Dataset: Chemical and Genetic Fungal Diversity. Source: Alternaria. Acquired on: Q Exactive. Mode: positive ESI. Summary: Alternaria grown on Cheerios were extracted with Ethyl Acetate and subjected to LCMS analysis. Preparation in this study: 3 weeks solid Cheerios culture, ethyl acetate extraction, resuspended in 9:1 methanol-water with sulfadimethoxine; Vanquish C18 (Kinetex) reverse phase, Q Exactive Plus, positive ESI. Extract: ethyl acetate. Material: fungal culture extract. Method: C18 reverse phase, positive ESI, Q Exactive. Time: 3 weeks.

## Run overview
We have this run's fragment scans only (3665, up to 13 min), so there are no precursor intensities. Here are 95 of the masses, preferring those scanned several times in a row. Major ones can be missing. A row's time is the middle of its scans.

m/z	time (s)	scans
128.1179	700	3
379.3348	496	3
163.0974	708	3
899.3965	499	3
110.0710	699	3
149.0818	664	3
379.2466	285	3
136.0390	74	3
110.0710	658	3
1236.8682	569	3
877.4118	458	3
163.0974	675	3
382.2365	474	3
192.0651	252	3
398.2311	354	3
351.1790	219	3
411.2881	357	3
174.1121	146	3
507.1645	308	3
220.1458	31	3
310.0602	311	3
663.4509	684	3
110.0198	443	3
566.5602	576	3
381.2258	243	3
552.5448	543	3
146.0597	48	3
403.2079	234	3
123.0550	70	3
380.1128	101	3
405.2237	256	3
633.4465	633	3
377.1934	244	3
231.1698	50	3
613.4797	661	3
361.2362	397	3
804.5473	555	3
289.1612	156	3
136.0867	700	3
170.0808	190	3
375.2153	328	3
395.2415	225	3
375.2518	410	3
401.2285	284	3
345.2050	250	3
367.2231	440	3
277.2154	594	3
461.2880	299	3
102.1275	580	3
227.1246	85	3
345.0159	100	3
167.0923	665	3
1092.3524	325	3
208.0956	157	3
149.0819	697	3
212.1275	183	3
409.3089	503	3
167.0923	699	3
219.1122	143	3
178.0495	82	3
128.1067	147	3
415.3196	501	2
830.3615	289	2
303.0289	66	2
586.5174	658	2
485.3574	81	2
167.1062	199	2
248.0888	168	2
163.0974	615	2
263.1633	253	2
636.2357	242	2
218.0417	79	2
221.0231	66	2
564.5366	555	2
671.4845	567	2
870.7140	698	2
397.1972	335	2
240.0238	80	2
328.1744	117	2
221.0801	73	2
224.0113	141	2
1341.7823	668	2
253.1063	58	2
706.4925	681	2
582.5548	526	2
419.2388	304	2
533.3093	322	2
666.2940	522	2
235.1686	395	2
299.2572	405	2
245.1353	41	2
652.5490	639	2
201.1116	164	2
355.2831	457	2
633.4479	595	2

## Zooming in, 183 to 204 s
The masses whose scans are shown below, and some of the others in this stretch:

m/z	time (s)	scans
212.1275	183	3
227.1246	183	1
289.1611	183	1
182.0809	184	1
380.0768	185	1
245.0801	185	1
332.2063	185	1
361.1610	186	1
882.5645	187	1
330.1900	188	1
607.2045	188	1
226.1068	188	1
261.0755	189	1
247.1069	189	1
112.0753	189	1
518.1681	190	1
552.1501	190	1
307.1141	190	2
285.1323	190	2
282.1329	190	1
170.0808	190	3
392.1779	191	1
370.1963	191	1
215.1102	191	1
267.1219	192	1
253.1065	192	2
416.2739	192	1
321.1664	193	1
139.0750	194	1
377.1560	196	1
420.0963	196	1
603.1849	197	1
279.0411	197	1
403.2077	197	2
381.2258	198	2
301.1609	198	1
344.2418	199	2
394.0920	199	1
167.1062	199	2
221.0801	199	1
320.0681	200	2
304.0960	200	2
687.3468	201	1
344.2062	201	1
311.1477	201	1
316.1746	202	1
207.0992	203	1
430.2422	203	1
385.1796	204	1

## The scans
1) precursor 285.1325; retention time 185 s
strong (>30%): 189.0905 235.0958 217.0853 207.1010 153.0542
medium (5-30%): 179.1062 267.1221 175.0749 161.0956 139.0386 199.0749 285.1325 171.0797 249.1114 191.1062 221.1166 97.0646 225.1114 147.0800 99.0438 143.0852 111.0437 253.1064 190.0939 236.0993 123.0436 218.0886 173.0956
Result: The ion is C14H21O6+.
Fragment ions: 285.1325 C14H21O6+ (precursor); 267.1221 C14H19O5+ (loss of H2O); 253.1064 C13H17O5+ (loss of CH4O); 249.1114 C14H17O4+ (loss of 2 H2O); 235.0958 C13H15O4+; 225.1114 C12H17O4+ (loss of C2H4O2); 221.1166 C13H17O3+ (loss of CH2O2 + H2O); 217.0853 C13H13O3+; 207.1010 C12H15O3+ (loss of C2H6O3); 199.0749 C13H11O2+; 191.1062 C12H15O2+ (loss of C2H6O4); 189.0905 C12H13O2+; 179.1062 C11H15O2+; 175.0749 C11H11O2+; 173.0956 C12H13O+; 171.0797 C12H11O+; 161.0956 C11H13O+; 153.0542 C8H9O3+; 147.0800 C10H11O+; 143.0852 C11H11+; 139.0386 C7H7O3+; 123.0436 C7H7O2+; 111.0437 C6H7O2+; 99.0438 C5H7O2+; 97.0646 C6H9O+

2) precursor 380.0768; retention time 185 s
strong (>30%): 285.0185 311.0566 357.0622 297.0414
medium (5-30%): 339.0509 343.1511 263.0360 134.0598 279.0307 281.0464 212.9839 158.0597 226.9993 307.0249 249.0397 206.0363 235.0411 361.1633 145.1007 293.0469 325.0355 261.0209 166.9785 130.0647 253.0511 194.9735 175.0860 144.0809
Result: Reads as metal adduct ion.

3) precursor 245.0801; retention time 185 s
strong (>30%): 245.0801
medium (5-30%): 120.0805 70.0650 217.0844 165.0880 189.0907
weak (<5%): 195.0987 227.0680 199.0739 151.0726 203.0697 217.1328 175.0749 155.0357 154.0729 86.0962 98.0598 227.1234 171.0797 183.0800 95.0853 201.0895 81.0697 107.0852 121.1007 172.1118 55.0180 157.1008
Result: Neutral losses: CO to 217.0844, C2H2O to 203.0697, CH2O2 to 199.0739, C2H2O3 to 171.0797. Small ions: 157.1008 C12H13+, 107.0852 C8H11+, 98.0598 C5H8NO+, 95.0853 C7H11+, 86.0962 C5H12N+, 81.0697 C6H9+, 70.0650 C4H8N+, 55.0180 C3H3O+. Possible markers: 70.0650 (proline immonium).

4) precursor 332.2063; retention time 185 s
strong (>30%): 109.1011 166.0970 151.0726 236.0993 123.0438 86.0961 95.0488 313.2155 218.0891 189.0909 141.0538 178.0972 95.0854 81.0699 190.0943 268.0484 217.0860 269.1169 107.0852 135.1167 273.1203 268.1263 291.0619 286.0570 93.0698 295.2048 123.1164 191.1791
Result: Best ion formula, uncertain: C16H30NO6+. This scan alone may not settle the call.

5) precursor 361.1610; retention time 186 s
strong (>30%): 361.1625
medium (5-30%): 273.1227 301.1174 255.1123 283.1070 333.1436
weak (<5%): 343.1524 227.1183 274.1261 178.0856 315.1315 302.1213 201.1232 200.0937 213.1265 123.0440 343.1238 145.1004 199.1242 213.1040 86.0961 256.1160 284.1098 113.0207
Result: Reads as calcium adduct ion (CaC18H29N2OS+).

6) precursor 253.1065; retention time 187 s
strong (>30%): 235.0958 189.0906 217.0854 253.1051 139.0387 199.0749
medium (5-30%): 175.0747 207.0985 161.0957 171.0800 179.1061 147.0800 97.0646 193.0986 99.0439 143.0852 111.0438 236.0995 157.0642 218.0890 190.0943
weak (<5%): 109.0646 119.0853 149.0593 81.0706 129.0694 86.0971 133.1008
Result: Likely formula C13H16O5 ([M+H]+, ion C13H17O5+).
Fragment ions: 253.1051 C13H17O5+ (precursor); 235.0958 C13H15O4+ (loss of H2O); 217.0854 C13H13O3+ (loss of 2 H2O); 199.0749 C13H11O2+ (loss of 3 H2O); 189.0906 C12H13O2+ (loss of CH2O2 + H2O); 179.1061 C11H15O2+ (loss of C2H2O3); 175.0747 C11H11O2+ (loss of C2H6O3); 171.0800 C12H11O+; 161.0957 C11H13O+ (loss of C2H4O4); 157.0642 C11H9O+; 149.0593 C9H9O2+; 147.0800 C10H11O+; 143.0852 C11H11+; 139.0387 C7H7O3+; 133.1008 C10H13+; 129.0694 C10H9+; 119.0853 C9H11+; 111.0438 C6H7O2+; 109.0646 C7H9O+; 99.0439 C5H7O2+; 97.0646 C6H9O+; 81.0706 C6H9+

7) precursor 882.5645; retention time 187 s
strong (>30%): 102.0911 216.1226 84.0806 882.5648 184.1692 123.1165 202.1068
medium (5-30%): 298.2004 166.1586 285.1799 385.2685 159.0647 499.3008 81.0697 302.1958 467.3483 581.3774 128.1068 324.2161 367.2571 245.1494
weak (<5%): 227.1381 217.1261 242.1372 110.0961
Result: Small ions: 166.1586 C11H20N+, 159.0647 C7H11O4+, 128.1068 C7H14NO+, 123.1165 C9H15+, 102.0911 C5H12NO+, 84.0806 C5H10N+, 81.0697 C6H9+. Possible markers: 84.0806 (lysine or pipecolate immonium).

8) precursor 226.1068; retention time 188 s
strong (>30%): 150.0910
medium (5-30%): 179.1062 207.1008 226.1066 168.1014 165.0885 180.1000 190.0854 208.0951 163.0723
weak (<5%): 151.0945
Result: Likely formula C11H15NO4 ([M+H]+, ion C11H16NO4+). Likely class: Organooxygen compounds.
Fragment ions: 226.1066 C11H16NO4+ (precursor); 190.0854 C11H12NO2+ (loss of 2 H2O); 168.1014 C9H14NO2+ (loss of C2H2O2); 150.0910 C9H12NO+ (loss of C2H4O3)

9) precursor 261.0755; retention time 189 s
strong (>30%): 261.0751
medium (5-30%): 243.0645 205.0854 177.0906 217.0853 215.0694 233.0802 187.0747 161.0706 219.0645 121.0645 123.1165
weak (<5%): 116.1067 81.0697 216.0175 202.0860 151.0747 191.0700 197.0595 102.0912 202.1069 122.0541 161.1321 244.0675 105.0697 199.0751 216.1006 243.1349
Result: Likely formula C14H12O5 ([M+H]+, ion C14H13O5+).
Fragment ions: 261.0751 C14H13O5+ (precursor); 243.0645 C14H11O4+ (loss of H2O); 233.0802 C13H13O4+ (loss of CO); 219.0645 C12H11O4+ (loss of C2H2O); 217.0853 C13H13O3+ (loss of CO2); 215.0694 C13H11O3+ (loss of CH2O2); 205.0854 C12H13O3+ (loss of C2O2); 199.0751 C13H11O2+ (loss of CH2O3); 197.0595 C13H9O2+ (loss of CH2O2 + H2O); 191.0700 C11H11O3+ (loss of C3H2O2); 187.0747 C12H11O2+ (loss of C2H2O3); 177.0906 C11H13O2+ (loss of C3O3); 121.0645 C8H9O+; 105.0697 C8H9+; 81.0697 C6H9+

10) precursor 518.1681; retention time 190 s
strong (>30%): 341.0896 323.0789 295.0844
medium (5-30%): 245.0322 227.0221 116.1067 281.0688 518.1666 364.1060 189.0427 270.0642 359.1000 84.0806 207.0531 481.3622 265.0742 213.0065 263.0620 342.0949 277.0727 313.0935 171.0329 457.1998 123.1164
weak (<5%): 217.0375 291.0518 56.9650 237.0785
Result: Small ions: 123.1164 C9H15+, 116.1067 C6H14NO+, 84.0806 C5H10N+.

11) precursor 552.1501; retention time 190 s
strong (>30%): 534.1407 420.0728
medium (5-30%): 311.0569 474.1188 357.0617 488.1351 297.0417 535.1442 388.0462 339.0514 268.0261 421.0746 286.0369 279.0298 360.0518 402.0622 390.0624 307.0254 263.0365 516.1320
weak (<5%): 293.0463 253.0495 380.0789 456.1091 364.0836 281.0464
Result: Neutral losses: H2O to 534.1407, CH2O2 + H2O to 488.1351.

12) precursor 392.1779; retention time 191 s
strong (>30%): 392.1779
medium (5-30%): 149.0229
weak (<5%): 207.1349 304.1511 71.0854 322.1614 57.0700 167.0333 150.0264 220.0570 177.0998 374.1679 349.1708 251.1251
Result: Likely formula C17H27N3O6 ([M+Na]+, ion C17H27N3NaO6+). Another ion of the same compound would help confirm this.
Fragment ions: 392.1779 C17H27N3NaO6+ (precursor); 374.1679 C17H25N3NaO5+ (loss of H2O); 322.1614 C15H25NNaO5+ (loss of C2H2N2O); 304.1511 C15H23NNaO4+ (loss of C2H4N2O2); 251.1251 C12H20NaO4+; 220.0570 C9H11NNaO4+; 207.1349 C11H20NaO2+; 177.0998 C8H14N2NaO+; 167.0333 C8H7O4+; 149.0229 C8H5O3+; 71.0854 C5H11+; 57.0700 C4H9+

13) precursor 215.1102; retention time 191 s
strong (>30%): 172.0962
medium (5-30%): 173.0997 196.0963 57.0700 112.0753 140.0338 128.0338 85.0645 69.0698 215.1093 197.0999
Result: Likely formula C10H15NO4 ([M+H]+, ion C10H16NO4+). What was isolated is the M+1 isotope of that ion.

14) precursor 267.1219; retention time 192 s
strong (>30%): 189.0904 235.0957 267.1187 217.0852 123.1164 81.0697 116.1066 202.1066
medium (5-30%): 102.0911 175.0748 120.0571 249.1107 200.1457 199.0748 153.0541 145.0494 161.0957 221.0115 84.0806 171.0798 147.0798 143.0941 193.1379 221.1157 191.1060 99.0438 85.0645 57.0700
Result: Neutral losses: H2O to 249.1107, CH4O to 235.0957, CH2O2 to 221.1157. Small ions: 153.0541 C8H9O3+, 145.0494 C6H9O4+, 123.1164 C9H15+, 116.1066 C6H14NO+, 102.0911 C5H12NO+, 99.0438 C5H7O2+, 85.0645 C5H9O+, 84.0806 C5H10N+, 81.0697 C6H9+, 57.0700 C4H9+. Possible markers: 84.0806 (lysine or pipecolate immonium).

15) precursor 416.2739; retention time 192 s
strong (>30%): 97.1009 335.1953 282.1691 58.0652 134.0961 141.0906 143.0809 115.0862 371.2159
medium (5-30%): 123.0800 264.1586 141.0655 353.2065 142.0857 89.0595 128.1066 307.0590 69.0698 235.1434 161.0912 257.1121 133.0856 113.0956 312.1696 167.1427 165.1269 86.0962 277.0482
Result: Neutral losses: C2H7N to 371.2159. Small ions: 167.1427 C11H19O+, 165.1269 C11H17O+, 161.0912 C6H13N2O3+, 143.0809 C6H11N2O2+, 142.0857 C7H12NO2+, 141.0906 C8H13O2+, 141.0655 C6H9N2O2+, 134.0961 C9H12N+, 133.0856 C6H13O3+, 128.1066 C7H14NO+, 123.0800 C8H11O+, 115.0862 C5H11N2O+, 113.0956 C7H13O+, 97.1009 C7H13+, 89.0595 C4H9O2+, 86.0962 C5H12N+, 69.0698 C5H9+, 58.0652 C3H8N+. Possible markers: 133.0856 (polyethylene glycol unit), 89.0595 (polyethylene glycol unit), 86.0962 (leucine or isoleucine immonium). Ranked ion formulas (unconfirmed): C20H38N3O6+, score 0.37.

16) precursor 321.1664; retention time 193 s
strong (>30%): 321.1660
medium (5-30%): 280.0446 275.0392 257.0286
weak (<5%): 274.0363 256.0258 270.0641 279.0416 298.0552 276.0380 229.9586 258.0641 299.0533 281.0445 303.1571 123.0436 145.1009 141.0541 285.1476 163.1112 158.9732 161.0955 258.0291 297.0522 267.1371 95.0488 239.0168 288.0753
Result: Best ion formula, uncertain: C16H26NaO5+. This scan alone may not settle the call.

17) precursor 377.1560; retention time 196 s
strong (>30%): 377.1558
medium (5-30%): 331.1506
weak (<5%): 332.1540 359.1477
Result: Likely formula C18H26O7 ([M+Na]+, ion C18H26NaO7+).
Fragment ions: 377.1558 C18H26NaO7+ (precursor); 331.1506 C17H24NaO5+ (loss of CH2O2)

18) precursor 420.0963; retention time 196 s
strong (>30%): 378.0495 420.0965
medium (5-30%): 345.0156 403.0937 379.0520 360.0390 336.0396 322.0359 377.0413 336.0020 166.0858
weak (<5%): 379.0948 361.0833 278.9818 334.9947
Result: Reads as iron adduct ion (FeC18H24N2O6+).

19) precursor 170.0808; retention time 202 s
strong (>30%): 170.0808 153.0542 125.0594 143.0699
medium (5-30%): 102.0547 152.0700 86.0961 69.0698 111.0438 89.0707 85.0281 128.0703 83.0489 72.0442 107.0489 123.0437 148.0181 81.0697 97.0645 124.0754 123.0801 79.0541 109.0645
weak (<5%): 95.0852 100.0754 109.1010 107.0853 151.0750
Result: The ion is C8H12NO3+.
Fragment ions: 170.0808 C8H12NO3+ (precursor); 153.0542 C8H9O3+ (loss of NH3); 152.0700 C8H10NO2+ (loss of H2O); 143.0699 C7H11O3+ (loss of HCN); 128.0703 C6H10NO2+ (loss of C2H2O); 125.0594 C7H9O2+ (loss of CH3NO); 124.0754 C7H10NO+ (loss of CH2O2); 123.0437 C7H7O2+ (loss of CH5NO); 111.0438 C6H7O2+ (loss of C2H5NO); 109.0645 C7H9O+ (loss of CH3NO2); 107.0489 C7H7O+ (loss of CH5NO2); 102.0547 C4H8NO2+ (loss of C4H4O); 100.0754 C5H10NO+ (loss of C3H2O2); 97.0645 C6H9O+ (loss of C2H3NO2); 95.0852 C7H11+ (loss of CHNO3); 86.0961 C5H12N+ (loss of C3O3); 85.0281 C4H5O2+ (loss of C4H7NO); 83.0489 C5H7O+ (loss of C3H5NO2); 81.0697 C6H9+ (loss of C2H3NO3); 79.0541 C6H7+ (loss of C2H5NO3); 72.0442 C3H6NO+ (loss of C5H6O2); 69.0698 C5H9+

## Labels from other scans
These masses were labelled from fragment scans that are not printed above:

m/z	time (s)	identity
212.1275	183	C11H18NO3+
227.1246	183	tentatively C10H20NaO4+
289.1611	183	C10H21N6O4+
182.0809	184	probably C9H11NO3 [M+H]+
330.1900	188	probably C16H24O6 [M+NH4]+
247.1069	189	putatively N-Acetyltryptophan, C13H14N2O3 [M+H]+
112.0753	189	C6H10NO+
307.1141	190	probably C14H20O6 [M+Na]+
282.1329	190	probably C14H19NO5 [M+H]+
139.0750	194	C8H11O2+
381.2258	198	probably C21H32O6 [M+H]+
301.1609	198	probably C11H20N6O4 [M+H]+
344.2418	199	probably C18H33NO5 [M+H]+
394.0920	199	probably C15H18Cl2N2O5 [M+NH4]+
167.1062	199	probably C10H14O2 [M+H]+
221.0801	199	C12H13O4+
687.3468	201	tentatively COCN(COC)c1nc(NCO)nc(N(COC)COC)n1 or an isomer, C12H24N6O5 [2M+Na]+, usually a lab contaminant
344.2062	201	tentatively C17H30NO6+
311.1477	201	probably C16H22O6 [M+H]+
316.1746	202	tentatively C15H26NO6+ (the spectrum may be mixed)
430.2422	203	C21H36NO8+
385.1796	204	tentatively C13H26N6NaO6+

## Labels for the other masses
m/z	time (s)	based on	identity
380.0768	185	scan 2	probably a metal adduct ion
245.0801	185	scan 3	not assigned
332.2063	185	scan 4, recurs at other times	tentatively C16H30NO6+ (perhaps background, or a peak's tail)
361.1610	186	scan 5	probably a calcium adduct ion
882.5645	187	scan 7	not assigned
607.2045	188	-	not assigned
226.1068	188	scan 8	probably C11H15NO4 [M+H]+
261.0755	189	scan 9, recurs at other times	probably C14H12O5 [M+H]+ (perhaps background, or a peak's tail)
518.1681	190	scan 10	not assigned
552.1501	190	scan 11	not assigned
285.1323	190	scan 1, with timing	probably [M+H]+ of the molecule that gives 307.1141 (C14H20O6)
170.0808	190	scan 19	C8H12NO3+
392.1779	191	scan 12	probably C17H27N3O6 [M+Na]+
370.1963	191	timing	probably [M+H]+ of the molecule that gives 392.1779 (C17H27N3O6)
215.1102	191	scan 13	perhaps an isotope peak of C10H16NO4+
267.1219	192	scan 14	not assigned
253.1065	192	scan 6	probably C13H16O5 [M+H]+
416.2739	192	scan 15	not assigned
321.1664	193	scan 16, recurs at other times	tentatively C16H26NaO5+ (perhaps background, or a peak's tail)
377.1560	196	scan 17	probably C18H26O7 [M+Na]+
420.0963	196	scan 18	probably an iron adduct ion
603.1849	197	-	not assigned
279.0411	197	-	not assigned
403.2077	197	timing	probably [M+Na]+ of the molecule that gives 381.2258 (C21H32O6)
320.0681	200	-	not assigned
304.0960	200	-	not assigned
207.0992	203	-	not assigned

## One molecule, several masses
- At 190 s, 2 masses probably come from one molecule, C14H20O6: 307.1141 [M+Na]+ and 285.1323 [M+H]+.
- At 191 s, 2 masses probably come from one molecule, C17H27N3O6: 392.1779 [M+Na]+ and 370.1963 [M+H]+.
- At 198 s, 2 masses probably come from one molecule, C21H32O6: 381.2258 [M+H]+ and 403.2077 [M+Na]+.